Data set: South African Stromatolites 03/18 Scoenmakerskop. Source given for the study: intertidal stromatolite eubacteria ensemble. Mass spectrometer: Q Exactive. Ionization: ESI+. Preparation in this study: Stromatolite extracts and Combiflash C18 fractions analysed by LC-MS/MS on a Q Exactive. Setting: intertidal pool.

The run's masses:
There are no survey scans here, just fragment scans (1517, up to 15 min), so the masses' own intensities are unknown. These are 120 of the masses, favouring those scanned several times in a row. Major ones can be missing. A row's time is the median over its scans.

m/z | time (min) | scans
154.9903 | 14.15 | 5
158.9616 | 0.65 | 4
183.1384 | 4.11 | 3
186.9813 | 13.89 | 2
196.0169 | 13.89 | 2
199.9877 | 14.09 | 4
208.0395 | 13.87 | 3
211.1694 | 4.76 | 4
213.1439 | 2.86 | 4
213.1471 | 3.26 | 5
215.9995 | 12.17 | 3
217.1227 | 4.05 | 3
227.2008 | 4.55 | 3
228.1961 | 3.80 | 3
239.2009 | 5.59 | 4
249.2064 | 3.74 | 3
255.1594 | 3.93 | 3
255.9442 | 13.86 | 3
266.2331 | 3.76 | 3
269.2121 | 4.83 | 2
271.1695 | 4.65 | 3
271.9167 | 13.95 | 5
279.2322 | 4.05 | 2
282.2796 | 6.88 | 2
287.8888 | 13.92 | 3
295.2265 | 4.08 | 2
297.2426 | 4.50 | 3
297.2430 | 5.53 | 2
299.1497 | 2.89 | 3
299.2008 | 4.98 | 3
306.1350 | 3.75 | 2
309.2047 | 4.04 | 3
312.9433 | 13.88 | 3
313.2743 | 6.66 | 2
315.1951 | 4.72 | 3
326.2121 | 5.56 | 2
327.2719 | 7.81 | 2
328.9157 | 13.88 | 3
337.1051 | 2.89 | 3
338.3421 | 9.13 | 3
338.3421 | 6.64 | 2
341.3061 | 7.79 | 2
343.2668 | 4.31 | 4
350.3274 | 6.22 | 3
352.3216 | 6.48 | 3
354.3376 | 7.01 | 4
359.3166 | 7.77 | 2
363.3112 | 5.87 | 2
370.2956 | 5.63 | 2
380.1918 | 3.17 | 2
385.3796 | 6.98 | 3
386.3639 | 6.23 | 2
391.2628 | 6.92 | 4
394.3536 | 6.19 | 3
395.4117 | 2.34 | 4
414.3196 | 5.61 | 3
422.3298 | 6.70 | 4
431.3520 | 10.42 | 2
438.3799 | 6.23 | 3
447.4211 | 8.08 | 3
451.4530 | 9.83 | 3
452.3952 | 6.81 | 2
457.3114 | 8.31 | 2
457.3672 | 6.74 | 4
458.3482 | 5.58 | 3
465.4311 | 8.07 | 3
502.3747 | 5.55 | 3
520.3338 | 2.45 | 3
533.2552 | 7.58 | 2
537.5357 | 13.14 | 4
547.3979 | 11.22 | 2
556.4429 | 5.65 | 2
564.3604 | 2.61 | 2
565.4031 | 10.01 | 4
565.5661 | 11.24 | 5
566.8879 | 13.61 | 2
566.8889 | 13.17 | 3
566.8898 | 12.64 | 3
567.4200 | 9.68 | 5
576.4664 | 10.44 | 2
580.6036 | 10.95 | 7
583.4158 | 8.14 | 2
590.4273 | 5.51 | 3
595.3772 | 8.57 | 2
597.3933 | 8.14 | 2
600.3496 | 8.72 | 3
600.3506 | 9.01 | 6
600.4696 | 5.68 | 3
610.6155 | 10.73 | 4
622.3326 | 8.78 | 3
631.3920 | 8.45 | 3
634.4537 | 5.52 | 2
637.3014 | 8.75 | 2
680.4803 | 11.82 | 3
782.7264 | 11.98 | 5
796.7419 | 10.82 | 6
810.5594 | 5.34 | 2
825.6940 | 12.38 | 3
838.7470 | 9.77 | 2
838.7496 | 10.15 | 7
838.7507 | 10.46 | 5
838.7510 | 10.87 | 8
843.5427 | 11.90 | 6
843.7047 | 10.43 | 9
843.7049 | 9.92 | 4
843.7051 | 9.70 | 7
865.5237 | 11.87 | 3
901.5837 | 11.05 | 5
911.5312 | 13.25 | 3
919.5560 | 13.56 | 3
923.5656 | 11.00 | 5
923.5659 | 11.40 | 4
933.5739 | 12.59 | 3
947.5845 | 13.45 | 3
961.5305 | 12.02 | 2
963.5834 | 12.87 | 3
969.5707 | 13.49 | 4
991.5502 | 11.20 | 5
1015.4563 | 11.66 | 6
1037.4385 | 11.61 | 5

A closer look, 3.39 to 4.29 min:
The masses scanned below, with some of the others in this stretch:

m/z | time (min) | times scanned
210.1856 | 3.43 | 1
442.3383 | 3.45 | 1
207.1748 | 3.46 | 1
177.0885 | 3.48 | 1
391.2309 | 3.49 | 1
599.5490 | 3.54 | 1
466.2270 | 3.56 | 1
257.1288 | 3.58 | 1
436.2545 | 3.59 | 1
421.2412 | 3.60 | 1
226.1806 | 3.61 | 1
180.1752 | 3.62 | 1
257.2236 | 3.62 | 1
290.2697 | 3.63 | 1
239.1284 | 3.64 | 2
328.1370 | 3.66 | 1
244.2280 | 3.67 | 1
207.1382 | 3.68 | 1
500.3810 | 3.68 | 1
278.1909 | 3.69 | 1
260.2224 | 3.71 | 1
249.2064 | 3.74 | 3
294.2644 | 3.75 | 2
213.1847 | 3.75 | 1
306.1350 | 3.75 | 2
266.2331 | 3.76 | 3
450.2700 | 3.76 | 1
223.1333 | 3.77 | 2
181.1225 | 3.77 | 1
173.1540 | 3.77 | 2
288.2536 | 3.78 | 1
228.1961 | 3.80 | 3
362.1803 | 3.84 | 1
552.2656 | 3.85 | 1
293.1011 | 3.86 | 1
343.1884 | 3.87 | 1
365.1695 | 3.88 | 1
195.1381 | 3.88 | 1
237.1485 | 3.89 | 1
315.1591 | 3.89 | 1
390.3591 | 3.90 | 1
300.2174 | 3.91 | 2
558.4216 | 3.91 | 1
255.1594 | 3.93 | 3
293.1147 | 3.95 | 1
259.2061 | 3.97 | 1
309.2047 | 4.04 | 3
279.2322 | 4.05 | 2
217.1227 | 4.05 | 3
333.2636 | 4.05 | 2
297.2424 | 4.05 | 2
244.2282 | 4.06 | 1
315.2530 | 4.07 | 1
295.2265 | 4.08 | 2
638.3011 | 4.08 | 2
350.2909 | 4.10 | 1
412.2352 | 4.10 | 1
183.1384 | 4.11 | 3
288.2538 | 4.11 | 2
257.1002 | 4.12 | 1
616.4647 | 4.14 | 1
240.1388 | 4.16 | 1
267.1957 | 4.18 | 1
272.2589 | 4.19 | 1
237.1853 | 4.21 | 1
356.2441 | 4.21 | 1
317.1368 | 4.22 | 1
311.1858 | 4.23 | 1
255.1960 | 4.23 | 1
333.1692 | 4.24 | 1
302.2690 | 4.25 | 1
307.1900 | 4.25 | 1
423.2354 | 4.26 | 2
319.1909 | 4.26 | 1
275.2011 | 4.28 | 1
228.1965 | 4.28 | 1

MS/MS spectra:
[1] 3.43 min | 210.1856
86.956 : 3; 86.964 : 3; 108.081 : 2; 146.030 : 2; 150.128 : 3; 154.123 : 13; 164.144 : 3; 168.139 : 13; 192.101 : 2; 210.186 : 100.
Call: Likely formula C13H23NO ([M+H]+, ion C13H24NO+).
Fragment ions: 108.081 = C7H10N+ (loss of C6H14O); 150.128 = C10H16N+ (loss of C3H8O); 154.123 = C9H16NO+ (loss of C4H8); 164.144 = C11H18N+ (loss of C2H6O); 168.139 = C10H18NO+ (loss of C3H6); 210.186 = C13H24NO+ precursor

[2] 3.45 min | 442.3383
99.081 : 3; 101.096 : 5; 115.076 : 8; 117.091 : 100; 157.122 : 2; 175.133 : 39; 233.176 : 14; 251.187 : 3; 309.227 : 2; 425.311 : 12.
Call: Likely PPG (7), CC(O)COC(C)COC(C)COC(C)COC(C)COC(C)COC(C)CO (C21H44O8, [M+NH4]+). Class: Organooxygen compounds.
Chance of each structure for C21H44O8 [M+NH4]+: PPG (7), CC(O)COC(C)COC(C)COC(C)COC(C)COC(C)COC(C)CO (76%); CC(O)COCC(C)OCC(C)OCC(C)OCC(C)OCC(C)OCC(C)O (4%); something else (20%)
Fragment ions: 101.096 = C6H13O+; 115.076 = C6H11O2+; 117.091 = C6H13O2+; 175.133 = C9H19O3+; 233.176 = C12H25O4+; 425.311 = C21H45O8+ (loss of NH3)

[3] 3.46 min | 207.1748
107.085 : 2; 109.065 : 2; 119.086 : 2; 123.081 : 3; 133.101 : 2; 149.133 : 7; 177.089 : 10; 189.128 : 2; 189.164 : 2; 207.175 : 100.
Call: Likely formula C14H22O ([M+H]+, ion C14H23O+).
Chance of each structure for C14H22O [M+H]+: alpha-Irone, CC(=O)C=CC1C(C)=CCC(C)C1(C)C (41%); 1,1,2,3,3-pentamethyl-2,4,6,7-tetrahydroinden-5-one, CC1C(C)(C)C2=C(CC(=O)CC2)C1(C)C (7%); tetradeca-3,5,7-trien-2-one, CCCCCCC=CC=CC=CC(C)=O (4%); something else (48%)
Fragment ions: 107.085 = C8H11+ (loss of C6H12O); 109.065 = C7H9O+ (loss of C7H14); 119.086 = C9H11+ (loss of C5H12O); 123.081 = C8H11O+ (loss of C6H12); 133.101 = C10H13+ (loss of C4H10O); 149.133 = C11H17+ (loss of C3H6O); 189.164 = C14H21+ (loss of H2O); 207.175 = C14H23O+ precursor

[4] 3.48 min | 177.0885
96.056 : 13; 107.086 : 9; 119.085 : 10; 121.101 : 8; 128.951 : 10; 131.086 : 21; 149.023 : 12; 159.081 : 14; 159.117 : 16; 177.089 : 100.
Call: The ion is C7H9N6+. Possibly formed in the source.

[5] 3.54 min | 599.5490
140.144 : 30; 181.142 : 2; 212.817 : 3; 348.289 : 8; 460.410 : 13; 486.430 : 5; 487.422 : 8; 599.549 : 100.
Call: Likely formula C35H66N8 ([M+H]+, ion C35H67N8+). Class: Organonitrogen compounds.
Chance of each structure for C35H66N8 [M+H]+: CC(C)(C)CC(C)(C)Nc1nc2nc(n1)N(C1CC(C)(C)NC(C)(C)C1)CCCCCCN2C1CC(C)(C)NC(C)(C)C1 (25%); Cc1nc(NC2CCCCC2)nc(N(CCCCCCN(C)C2CC(C)(C)NC(C)(C)C2)C2CC(C)(C)NC(C)(C)C2)n1 (6%); something else (69%)
Fragment ions: 140.144 = C9H18N+; 348.289 = C18H34N7+; 486.430 = C28H52N7+ (loss of C7H15N); 487.422 = C27H51N8+ (loss of C8H16); 599.549 = C35H67N8+ precursor

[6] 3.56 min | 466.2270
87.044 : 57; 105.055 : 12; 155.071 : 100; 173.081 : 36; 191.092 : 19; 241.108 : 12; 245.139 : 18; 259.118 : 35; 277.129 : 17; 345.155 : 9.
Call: Tentative formulas, best first: C20H36NO11+ 0.30. Low-mass fragments fit 155.071 C8H11O3+, 105.055 C4H9O3+, 87.044 C4H7O2+.

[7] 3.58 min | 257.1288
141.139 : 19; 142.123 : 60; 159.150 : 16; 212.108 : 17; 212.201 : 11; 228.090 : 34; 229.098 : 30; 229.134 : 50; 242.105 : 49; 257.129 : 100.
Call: The ion is C15H17N2O2+.
Fragment ions: 212.108 = C14H14NO+ (loss of CH3NO); 228.090 = C13H12N2O2+•; 229.098 = C13H13N2O2+ (loss of C2H4); 229.134 = C14H17N2O+ (loss of CO); 242.105 = C14H14N2O2+•; 257.129 = C15H17N2O2+ precursor

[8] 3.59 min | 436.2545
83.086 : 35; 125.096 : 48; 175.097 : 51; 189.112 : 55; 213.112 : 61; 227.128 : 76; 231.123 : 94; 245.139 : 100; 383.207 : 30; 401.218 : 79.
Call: Ion formula probably C20H38NO9+.
Fragment ions: 83.086 = C6H11+; 125.096 = C8H13O+; 175.097 = C8H15O4+; 189.112 = C9H17O4+; 213.112 = C11H17O4+; 227.128 = C12H19O4+; 231.123 = C11H19O5+; 245.139 = C12H21O5+ (loss of C8H17NO4); 383.207 = C20H31O7+ (loss of 2 H2O + NH3); 401.218 = C20H33O8+ (loss of H2O + NH3)

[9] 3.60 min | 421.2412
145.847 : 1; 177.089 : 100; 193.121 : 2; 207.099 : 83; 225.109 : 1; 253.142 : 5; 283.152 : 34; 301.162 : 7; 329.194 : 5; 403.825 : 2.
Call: Likely COCOCN(COC)c1nc(N(COC)COC)nc(N(COC)COC)n1 (C16H32N6O7, [M+H]+). Class: Organonitrogen compounds.
Chance of each structure for C16H32N6O7 [M+H]+: COCOCN(COC)c1nc(N(COC)COC)nc(N(COC)COC)n1 (76%); something else (24%)
Fragment ions: 177.089 = C7H9N6+; 207.099 = C8H11N6O+; 283.152 = C10H23N2O7+ (loss of C6H10N4); 301.162 = C11H21N6O4+ (loss of C5H12O3); 329.194 = C13H25N6O4+ (loss of C3H8O3)

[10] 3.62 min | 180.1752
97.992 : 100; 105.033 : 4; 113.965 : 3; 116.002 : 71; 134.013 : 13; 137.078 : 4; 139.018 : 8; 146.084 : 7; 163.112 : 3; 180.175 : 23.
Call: The ion is C12H22N+. This ion alone may not settle the call. Much of the strong signal is not assigned to this ion.

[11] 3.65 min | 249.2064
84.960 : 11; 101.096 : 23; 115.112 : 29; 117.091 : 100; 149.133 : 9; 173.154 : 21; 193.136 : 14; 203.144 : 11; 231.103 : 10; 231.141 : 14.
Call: Likely formula C13H28O4 ([M+H]+, ion C13H29O4+). Class: Organooxygen compounds.
Fragment ions: 101.096 = C6H13O+ (loss of C7H16O3); 115.112 = C7H15O+ (loss of C6H14O3); 117.091 = C6H13O2+ (loss of C7H16O2); 149.133 = C11H17+; 173.154 = C10H21O2+ (loss of C3H8O2)

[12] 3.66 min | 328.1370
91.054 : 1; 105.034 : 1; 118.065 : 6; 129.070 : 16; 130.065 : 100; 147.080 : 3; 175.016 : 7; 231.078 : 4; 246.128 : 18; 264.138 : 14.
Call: Tentative formulas, best first: C19H22NO2S+ 0.67. If right, neutral C19H21NO2S, [M+H]+. Assuming C19H22NO2S+: assigned product ions: 264.138 C18H18NO+, 246.128 C18H16N+, 130.065 C9H8N+, 129.070 C10H9+, 118.065 C8H8N+.

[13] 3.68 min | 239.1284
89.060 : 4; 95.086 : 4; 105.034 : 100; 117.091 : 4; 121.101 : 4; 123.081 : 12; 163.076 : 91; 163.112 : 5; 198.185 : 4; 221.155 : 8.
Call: Likely formula C13H18O4 ([M+H]+, ion C13H19O4+). Class: Benzene and substituted derivatives.
Fragment ions: 105.034 = C7H5O+ (loss of C6H14O3); 121.101 = C9H13+ (loss of C4H6O4); 123.081 = C8H11O+ (loss of C5H8O3); 163.076 = C10H11O2+ (loss of C3H8O2); 163.112 = C11H15O+ (loss of C2H4O3)

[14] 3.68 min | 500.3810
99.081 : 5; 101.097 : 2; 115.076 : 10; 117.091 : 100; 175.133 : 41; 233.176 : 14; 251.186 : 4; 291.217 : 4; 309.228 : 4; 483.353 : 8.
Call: Likely PPG (8), CC(O)COC(C)COC(C)COC(C)COC(C)COC(C)COC(C)COC(C)CO (C24H50O9, [M+NH4]+). Class: Organooxygen compounds.
Chance of each structure for C24H50O9 [M+NH4]+: PPG (8), CC(O)COC(C)COC(C)COC(C)COC(C)COC(C)COC(C)COC(C)CO (77%); OCCCOCCCOCCCOCCCOCCCOCCCOCCCOCCCO (5%); CC(O)COC(C)COC(C)COC(C)COCC(C)OCC(C)OCC(C)OCC(C)O (4%); something else (14%)
Fragment ions: 99.081 = C6H11O+; 115.076 = C6H11O2+; 117.091 = C6H13O2+; 175.133 = C9H19O3+; 233.176 = C12H25O4+; 483.353 = C24H51O9+ (loss of NH3)

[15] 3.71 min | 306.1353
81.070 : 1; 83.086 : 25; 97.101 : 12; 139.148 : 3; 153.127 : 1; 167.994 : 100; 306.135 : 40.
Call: Ion formula probably C17H24NS2+.
Fragment ions: 83.086 = C6H11+; 97.101 = C7H13+; 167.994 = C7H6NS2+ (loss of C10H18); 306.135 = C17H24NS2+ precursor

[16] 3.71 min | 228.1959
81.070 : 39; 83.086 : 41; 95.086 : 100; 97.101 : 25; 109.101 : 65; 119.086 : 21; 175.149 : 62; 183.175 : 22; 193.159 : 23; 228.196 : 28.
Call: The ion is C13H26NO2+. Class: Fatty Acyls.
Fragment ions: 81.070 = C6H9+ (loss of C7H17NO2); 83.086 = C6H11+ (loss of C7H15NO2); 95.086 = C7H11+ (loss of C6H15NO2); 97.101 = C7H13+ (loss of C6H13NO2); 109.101 = C8H13+ (loss of C5H13NO2); 119.086 = C9H11+; 175.149 = C13H19+ (loss of 2 H2O + NH3); 183.175 = C12H23O+ (loss of CH3NO); 193.159 = C13H21O+ (loss of H2O + NH3); 228.196 = C13H26NO2+ precursor

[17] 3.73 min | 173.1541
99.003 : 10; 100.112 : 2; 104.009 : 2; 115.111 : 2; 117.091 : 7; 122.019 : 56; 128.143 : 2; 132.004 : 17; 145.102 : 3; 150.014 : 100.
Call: Likely formula C10H20O2 ([M+H]+, ion C10H21O2+). Much of the strong signal is not assigned to this ion.

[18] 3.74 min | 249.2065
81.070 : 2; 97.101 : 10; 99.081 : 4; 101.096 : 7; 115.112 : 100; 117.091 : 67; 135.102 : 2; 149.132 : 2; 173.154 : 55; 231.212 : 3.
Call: The ion is C13H29O4+. Class: Organooxygen compounds.
Fragment ions: 97.101 = C7H13+; 101.096 = C6H13O+ (loss of C7H16O3); 115.112 = C7H15O+ (loss of C6H14O3); 117.091 = C6H13O2+ (loss of C7H16O2); 173.154 = C10H21O2+ (loss of C3H8O2)

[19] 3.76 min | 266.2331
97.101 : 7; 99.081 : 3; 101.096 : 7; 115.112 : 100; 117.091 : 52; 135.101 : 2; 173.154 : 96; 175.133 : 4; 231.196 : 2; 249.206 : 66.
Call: Elutes with scan 11, and together they fit one molecule, C13H28O4, as [M+H]+ there and [M+NH4]+ here. [M+NH4]+ of C13H28O4; best candidate, uncertain: Tri(propylene glycol) butyl ether, CCCCOCC(C)OCC(C)OCC(C)O. Class: Organooxygen compounds.
Chance of each structure for C13H28O4 [M+NH4]+: Tri(propylene glycol) butyl ether, CCCCOCC(C)OCC(C)OCC(C)O (58%); 3-[3-(3-butoxypropoxy)propoxy]propan-1-ol, CCCCOCCCOCCCOCCCO (8%); something else (34%)
Fragment ions: 97.101 = C7H13+; 101.096 = C6H13O+; 115.112 = C7H15O+; 117.091 = C6H13O2+; 173.154 = C10H21O2+; 249.206 = C13H29O4+ (loss of NH3)

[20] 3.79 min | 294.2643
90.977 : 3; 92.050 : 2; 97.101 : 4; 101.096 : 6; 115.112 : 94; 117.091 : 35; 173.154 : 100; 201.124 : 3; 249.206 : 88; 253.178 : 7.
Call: Likely formula C15H32O4 ([M+NH4]+, ion C15H36NO4+).
Chance of each structure for C15H32O4 [M+NH4]+: 1-[2-[2-(2-ethoxypropoxy)propoxy]propoxy]butane, CCCCOCC(C)OCC(C)OCC(C)OCC (11%); something else (89%)
Fragment ions: 97.101 = C7H13+; 101.096 = C6H13O+; 115.112 = C7H15O+; 117.091 = C6H13O2+; 249.206 = C13H29O4+ (loss of C2H7N)

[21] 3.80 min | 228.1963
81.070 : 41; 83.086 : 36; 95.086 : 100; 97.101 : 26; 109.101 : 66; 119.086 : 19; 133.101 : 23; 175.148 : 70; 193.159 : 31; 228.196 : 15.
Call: The ion is C13H26NO2+. Class: Fatty Acyls.
Fragment ions: 81.070 = C6H9+ (loss of C7H17NO2); 83.086 = C6H11+ (loss of C7H15NO2); 95.086 = C7H11+ (loss of C6H15NO2); 97.101 = C7H13+ (loss of C6H13NO2); 109.101 = C8H13+ (loss of C5H13NO2); 119.086 = C9H11+; 133.101 = C10H13+; 175.148 = C13H19+ (loss of 2 H2O + NH3); 193.159 = C13H21O+ (loss of H2O + NH3); 228.196 = C13H26NO2+ precursor

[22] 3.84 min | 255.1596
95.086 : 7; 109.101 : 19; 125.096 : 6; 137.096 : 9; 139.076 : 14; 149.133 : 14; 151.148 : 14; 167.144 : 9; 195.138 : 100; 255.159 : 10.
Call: The ion is C14H23O4+.
Fragment ions: 95.086 = C7H11+ (loss of C7H12O4); 109.101 = C8H13+ (loss of C6H10O4); 125.096 = C8H13O+ (loss of C6H10O3); 137.096 = C9H13O+ (loss of C5H10O3); 139.076 = C8H11O2+ (loss of C6H12O2); 149.133 = C11H17+ (loss of C3H6O4); 151.148 = C11H19+ (loss of C3H4O4); 167.144 = C11H19O+ (loss of C3H4O3); 195.138 = C12H19O2+ (loss of C2H4O2); 255.159 = C14H23O4+ precursor

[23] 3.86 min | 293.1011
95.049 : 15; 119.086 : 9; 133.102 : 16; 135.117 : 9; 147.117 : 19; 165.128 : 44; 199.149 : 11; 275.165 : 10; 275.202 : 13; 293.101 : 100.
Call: Tentative formulas, best first: C15H17O6+ 0.23. Low-mass fragments fit 165.128 C11H17O+, 147.117 C11H15+, 135.117 C10H15+, 133.102 C10H13+, 119.086 C9H11+, 95.049 C6H7O+.

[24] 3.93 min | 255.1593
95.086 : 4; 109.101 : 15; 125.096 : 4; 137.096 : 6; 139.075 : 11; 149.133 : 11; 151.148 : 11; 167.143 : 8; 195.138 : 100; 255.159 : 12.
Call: The ion is C14H23O4+.
Fragment ions: 109.101 = C8H13+ (loss of C6H10O4); 137.096 = C9H13O+ (loss of C5H10O3); 139.075 = C8H11O2+ (loss of C6H12O2); 149.133 = C11H17+ (loss of C3H6O4); 151.148 = C11H19+ (loss of C3H4O4); 167.143 = C11H19O+ (loss of C3H4O3); 195.138 = C12H19O2+ (loss of C2H4O2); 255.159 = C14H23O4+ precursor

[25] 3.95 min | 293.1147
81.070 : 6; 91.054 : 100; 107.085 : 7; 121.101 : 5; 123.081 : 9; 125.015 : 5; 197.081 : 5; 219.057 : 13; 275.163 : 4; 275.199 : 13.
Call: Tentative formulas, best first: C12H22O6P+ 0.60. If right, neutral C12H21O6P, [M+H]+. Assuming C12H22O6P+: assigned ions: 123.081 C8H11O+, 121.101 C9H13+, 107.085 C8H11+, 91.054 C7H7+, 81.070 C6H9+.

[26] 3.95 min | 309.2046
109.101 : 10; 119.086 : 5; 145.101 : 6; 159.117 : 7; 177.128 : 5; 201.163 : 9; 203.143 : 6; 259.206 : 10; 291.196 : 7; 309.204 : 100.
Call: Low-mass fragments fit 159.117 C12H15+, 145.101 C11H13+, 119.086 C9H11+, 109.101 C8H13+.

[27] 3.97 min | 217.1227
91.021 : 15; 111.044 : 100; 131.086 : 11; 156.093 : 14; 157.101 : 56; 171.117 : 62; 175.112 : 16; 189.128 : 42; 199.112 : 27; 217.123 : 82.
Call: The ion is C14H17O2+.
Fragment ions: 111.044 = C6H7O2+ (loss of C8H10); 131.086 = C10H11+ (loss of C4H6O2); 156.093 = C12H12+•; 157.101 = C12H13+ (loss of C2H4O2); 171.117 = C13H15+ (loss of CH2O2); 175.112 = C12H15O+ (loss of C2H2O); 189.128 = C13H17O+ (loss of CO); 199.112 = C14H15O+ (loss of H2O); 217.123 = C14H17O2+ precursor

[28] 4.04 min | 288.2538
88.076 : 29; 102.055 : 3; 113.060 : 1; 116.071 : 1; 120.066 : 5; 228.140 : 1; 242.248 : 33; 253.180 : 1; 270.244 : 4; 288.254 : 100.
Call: Likely formula C16H33NO3 ([M+H]+, ion C16H34NO3+). Class: Carboxylic acids and derivatives.
Chance of each structure for C16H33NO3 [M+H]+: 2-[dodecyl(2-hydroxyethyl)amino]acetic acid, CCCCCCCCCCCCN(CCO)CC(=O)O (12%); something else (88%)
Fragment ions: 88.076 = C4H10NO+; 102.055 = C4H8NO2+ (loss of C12H26O); 120.066 = C4H10NO3+ (loss of C12H24); 242.248 = C15H32NO+ (loss of CH2O2); 270.244 = C16H32NO2+ (loss of H2O); 288.254 = C16H34NO3+ precursor

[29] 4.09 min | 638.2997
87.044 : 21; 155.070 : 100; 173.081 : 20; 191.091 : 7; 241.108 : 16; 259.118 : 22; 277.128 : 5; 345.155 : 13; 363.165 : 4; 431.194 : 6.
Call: Likely formula C28H44O15 ([M+NH4]+, ion C28H48NO15+). Class: Carboxylic acids and derivatives.
Chance of each structure for C28H44O15 [M+NH4]+: CC(O)CC(=O)OC(C)CC(=O)OC(C)CC(=O)OC(C)CC(=O)OC(C)CC(=O)OC(C)CC(=O)OC(C)CC(=O)O (54%); something else (46%)
Fragment ions: 87.044 = C4H7O2+; 155.070 = C8H11O3+; 173.081 = C8H13O4+; 241.108 = C12H17O5+; 259.118 = C12H19O6+; 277.128 = C12H21O7+; 345.155 = C16H25O8+; 363.165 = C16H27O9+

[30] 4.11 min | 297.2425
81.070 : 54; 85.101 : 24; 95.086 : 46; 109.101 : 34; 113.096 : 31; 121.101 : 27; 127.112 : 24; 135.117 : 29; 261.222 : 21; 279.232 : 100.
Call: The ion is C18H33O3+.
Fragment ions: 81.070 = C6H9+; 85.101 = C6H13+; 95.086 = C7H11+; 109.101 = C8H13+ (loss of C10H20O3); 113.096 = C7H13O+ (loss of C11H20O2); 121.101 = C9H13+ (loss of C9H20O3); 127.112 = C8H15O+ (loss of C10H18O2); 135.117 = C10H15+ (loss of C8H18O3); 261.222 = C18H29O+ (loss of 2 H2O); 279.232 = C18H31O2+ (loss of H2O)

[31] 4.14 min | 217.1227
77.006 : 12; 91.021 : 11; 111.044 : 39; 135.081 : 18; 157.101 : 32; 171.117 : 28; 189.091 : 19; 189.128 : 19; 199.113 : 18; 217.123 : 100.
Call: The ion is C14H17O2+.
Fragment ions: 111.044 = C6H7O2+ (loss of C8H10); 135.081 = C9H11O+ (loss of C5H6O); 157.101 = C12H13+ (loss of C2H4O2); 171.117 = C13H15+ (loss of CH2O2); 189.091 = C12H13O2+ (loss of C2H4); 189.128 = C13H17O+ (loss of CO); 199.113 = C14H15O+ (loss of H2O); 217.123 = C14H17O2+ precursor

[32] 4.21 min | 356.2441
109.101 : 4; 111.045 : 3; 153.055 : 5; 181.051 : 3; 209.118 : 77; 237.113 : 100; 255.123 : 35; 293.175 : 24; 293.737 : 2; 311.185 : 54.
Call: Likely formula C19H30O5 ([M+NH4]+, ion C19H34NO5+).
Fragment ions: 153.055 = C8H9O3+; 209.118 = C12H17O3+ (loss of C7H17NO2); 255.123 = C13H19O5+ (loss of C6H15N); 293.175 = C17H25O4+; 311.185 = C17H27O5+ (loss of C2H7N)

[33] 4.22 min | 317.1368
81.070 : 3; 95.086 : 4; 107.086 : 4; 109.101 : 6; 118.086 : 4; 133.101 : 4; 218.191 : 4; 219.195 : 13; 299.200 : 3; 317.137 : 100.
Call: Likely formula C16H22O5 ([M+Na]+, ion C16H22NaO5+). Class: Benzene and substituted derivatives. This scan alone may not settle the call.
Fragment ions: 81.070 = C6H9+; 95.086 = C7H11+; 107.086 = C8H11+; 109.101 = C8H13+; 133.101 = C10H13+ (loss of C6H9NaO5); 317.137 = C16H22NaO5+ precursor

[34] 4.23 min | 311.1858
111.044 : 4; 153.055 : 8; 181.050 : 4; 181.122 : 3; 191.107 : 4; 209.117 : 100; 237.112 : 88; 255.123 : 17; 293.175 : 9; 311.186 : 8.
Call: Ion formula probably C17H27O5+.
Fragment ions: 153.055 = C8H9O3+ (loss of C9H18O2); 191.107 = C12H15O2+ (loss of C5H12O3); 209.117 = C12H17O3+ (loss of C5H10O2); 237.112 = C13H17O4+ (loss of C4H10O); 255.123 = C13H19O5+ (loss of C4H8); 293.175 = C17H25O4+ (loss of H2O); 311.186 = C17H27O5+ precursor

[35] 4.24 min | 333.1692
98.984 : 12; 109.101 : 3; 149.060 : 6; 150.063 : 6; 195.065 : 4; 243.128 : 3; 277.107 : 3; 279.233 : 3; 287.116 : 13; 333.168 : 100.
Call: Likely formula C17H26O5 ([M+Na]+, ion C17H26NaO5+). This ion alone may not settle the call.
Fragment ions: 109.101 = C8H13+; 149.060 = C9H9O2+ (loss of C8H17NaO3); 195.065 = C10H11O4+ (loss of C7H15NaO); 333.168 = C17H26NaO5+ precursor

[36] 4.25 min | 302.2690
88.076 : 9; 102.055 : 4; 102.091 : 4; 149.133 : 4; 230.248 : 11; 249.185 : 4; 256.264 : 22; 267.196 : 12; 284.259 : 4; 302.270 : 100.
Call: Neutral losses: H2O to 284.259, CH2O2 to 256.264. Low-mass fragments fit 102.091 C5H12NO+, 102.055 C4H8NO2+, 88.076 C4H10NO+.

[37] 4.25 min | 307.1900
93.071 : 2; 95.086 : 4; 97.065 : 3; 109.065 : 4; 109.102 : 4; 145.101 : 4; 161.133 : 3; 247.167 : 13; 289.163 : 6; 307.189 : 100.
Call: Ion formula probably C18H27O4+.
Fragment ions: 93.071 = C7H9+; 95.086 = C7H11+; 97.065 = C6H9O+; 109.065 = C7H9O+ (loss of C11H18O3); 109.102 = C8H13+ (loss of C10H14O4); 145.101 = C11H13+ (loss of C7H14O4); 161.133 = C12H17+ (loss of C6H10O4); 307.189 = C18H27O4+ precursor

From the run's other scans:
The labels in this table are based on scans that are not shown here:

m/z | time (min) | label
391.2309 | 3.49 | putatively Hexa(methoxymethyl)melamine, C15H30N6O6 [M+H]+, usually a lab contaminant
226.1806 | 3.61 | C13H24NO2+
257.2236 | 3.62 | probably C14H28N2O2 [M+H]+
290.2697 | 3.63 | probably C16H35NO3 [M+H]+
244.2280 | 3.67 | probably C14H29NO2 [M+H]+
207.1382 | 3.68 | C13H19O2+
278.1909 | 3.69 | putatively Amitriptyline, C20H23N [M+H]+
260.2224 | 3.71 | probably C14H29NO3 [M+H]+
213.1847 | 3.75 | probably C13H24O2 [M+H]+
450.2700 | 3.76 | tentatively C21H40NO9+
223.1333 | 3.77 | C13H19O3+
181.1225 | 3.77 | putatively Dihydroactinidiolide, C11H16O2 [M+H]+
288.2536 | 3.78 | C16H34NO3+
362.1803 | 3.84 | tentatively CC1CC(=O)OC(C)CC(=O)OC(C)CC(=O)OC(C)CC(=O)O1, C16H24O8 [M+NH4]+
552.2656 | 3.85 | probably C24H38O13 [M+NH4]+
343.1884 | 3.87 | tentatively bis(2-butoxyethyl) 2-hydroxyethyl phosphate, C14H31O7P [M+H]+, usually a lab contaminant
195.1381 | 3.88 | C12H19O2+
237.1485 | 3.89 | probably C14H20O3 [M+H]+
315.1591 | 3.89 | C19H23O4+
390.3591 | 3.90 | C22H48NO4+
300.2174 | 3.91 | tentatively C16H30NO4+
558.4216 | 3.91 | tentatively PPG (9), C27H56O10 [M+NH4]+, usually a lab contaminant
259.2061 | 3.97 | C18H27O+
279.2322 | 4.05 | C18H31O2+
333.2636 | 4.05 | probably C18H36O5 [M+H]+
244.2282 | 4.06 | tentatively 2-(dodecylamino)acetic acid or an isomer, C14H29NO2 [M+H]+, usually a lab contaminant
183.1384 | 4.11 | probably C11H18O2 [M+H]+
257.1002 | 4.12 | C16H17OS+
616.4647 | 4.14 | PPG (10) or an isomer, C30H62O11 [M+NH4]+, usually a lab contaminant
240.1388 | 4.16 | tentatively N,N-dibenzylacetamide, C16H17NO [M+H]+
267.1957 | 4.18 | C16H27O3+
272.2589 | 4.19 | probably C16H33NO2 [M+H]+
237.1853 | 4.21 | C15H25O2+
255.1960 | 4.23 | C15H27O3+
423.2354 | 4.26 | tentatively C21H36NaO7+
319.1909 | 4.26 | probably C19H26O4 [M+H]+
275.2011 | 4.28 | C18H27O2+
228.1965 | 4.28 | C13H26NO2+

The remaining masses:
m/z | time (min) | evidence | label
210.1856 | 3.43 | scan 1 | probably C13H23NO [M+H]+
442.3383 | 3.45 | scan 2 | likely PPG (7), C21H44O8 [M+NH4]+, usually a lab contaminant
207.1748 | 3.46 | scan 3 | probably C14H22O [M+H]+
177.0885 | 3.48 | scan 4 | probably C7H9N6+
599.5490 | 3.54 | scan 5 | probably C35H66N8 [M+H]+
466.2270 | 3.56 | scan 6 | no label
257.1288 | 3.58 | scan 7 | C15H17N2O2+
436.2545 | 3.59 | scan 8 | tentatively C20H38NO9+
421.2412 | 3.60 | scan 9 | likely COCOCN(COC)c1nc(N(COC)COC)nc(N(COC)COC)n1, C16H32N6O7 [M+H]+, usually a lab contaminant
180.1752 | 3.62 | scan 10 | probably C12H22N+ (the spectrum may be mixed)
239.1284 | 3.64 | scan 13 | probably C13H18O4 [M+H]+
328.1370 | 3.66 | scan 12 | no label
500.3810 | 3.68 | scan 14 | likely PPG (8), C24H50O9 [M+NH4]+, usually a lab contaminant
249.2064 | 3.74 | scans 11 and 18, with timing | probably [M+H]+ of the molecule that gives 266.2331 (tentatively Tri(propylene glycol) butyl ether), usually a lab contaminant
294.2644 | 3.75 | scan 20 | probably C15H32O4 [M+NH4]+
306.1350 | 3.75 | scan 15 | tentatively C17H24NS2+
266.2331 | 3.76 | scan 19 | tentatively Tri(propylene glycol) butyl ether, C13H28O4 [M+NH4]+, usually a lab contaminant
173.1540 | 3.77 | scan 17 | probably C10H20O2 [M+H]+ (the spectrum may be mixed)
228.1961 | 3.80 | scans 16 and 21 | C13H26NO2+
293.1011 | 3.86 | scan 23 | no label
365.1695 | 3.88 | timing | probably [M+Na]+ of the molecule that gives 343.1884 (tentatively bis(2-butoxyethyl) 2-hydroxyethyl phosphate), usually a lab contaminant
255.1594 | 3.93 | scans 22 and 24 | C14H23O4+
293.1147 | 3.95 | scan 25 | no label
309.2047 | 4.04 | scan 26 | no label
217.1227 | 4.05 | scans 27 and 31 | C14H17O2+
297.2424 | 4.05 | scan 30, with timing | probably [M+H-2H2O]+ of the molecule that gives 333.2636 (C18H36O5)
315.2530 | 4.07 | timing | probably [M+H-H2O]+ of the molecule that gives 333.2636 (C18H36O5)
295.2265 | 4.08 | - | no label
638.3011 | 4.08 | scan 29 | probably C28H44O15 [M+NH4]+
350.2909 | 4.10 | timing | probably [M+NH4]+ of the molecule that gives 333.2636 (C18H36O5)
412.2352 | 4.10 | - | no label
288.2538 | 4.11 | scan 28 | probably C16H33NO3 [M+H]+
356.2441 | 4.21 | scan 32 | probably C19H30O5 [M+NH4]+
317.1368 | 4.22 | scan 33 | probably C16H22O5 [M+Na]+
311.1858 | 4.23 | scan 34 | tentatively C17H27O5+
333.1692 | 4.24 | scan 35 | probably C17H26O5 [M+Na]+
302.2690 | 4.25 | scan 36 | no label
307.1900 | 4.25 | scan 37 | tentatively C18H27O4+

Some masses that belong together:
- At 3.76 min, 2 masses probably come from one molecule, tentatively Tri(propylene glycol) butyl ether (C13H28O4), usually a lab contaminant: 266.2331 [M+NH4]+ and 249.2064 [M+H]+.
- At 3.87 min, 2 masses probably come from one molecule, tentatively bis(2-butoxyethyl) 2-hydroxyethyl phosphate (C14H31O7P), usually a lab contaminant: 343.1884 [M+H]+ and 365.1695 [M+Na]+.
- At 4.05 min, 4 masses probably come from one molecule, C18H36O5: 333.2636 [M+H]+, 350.2909 [M+NH4]+, 315.2530 [M+H-H2O]+ and 297.2424 [M+H-2H2O]+.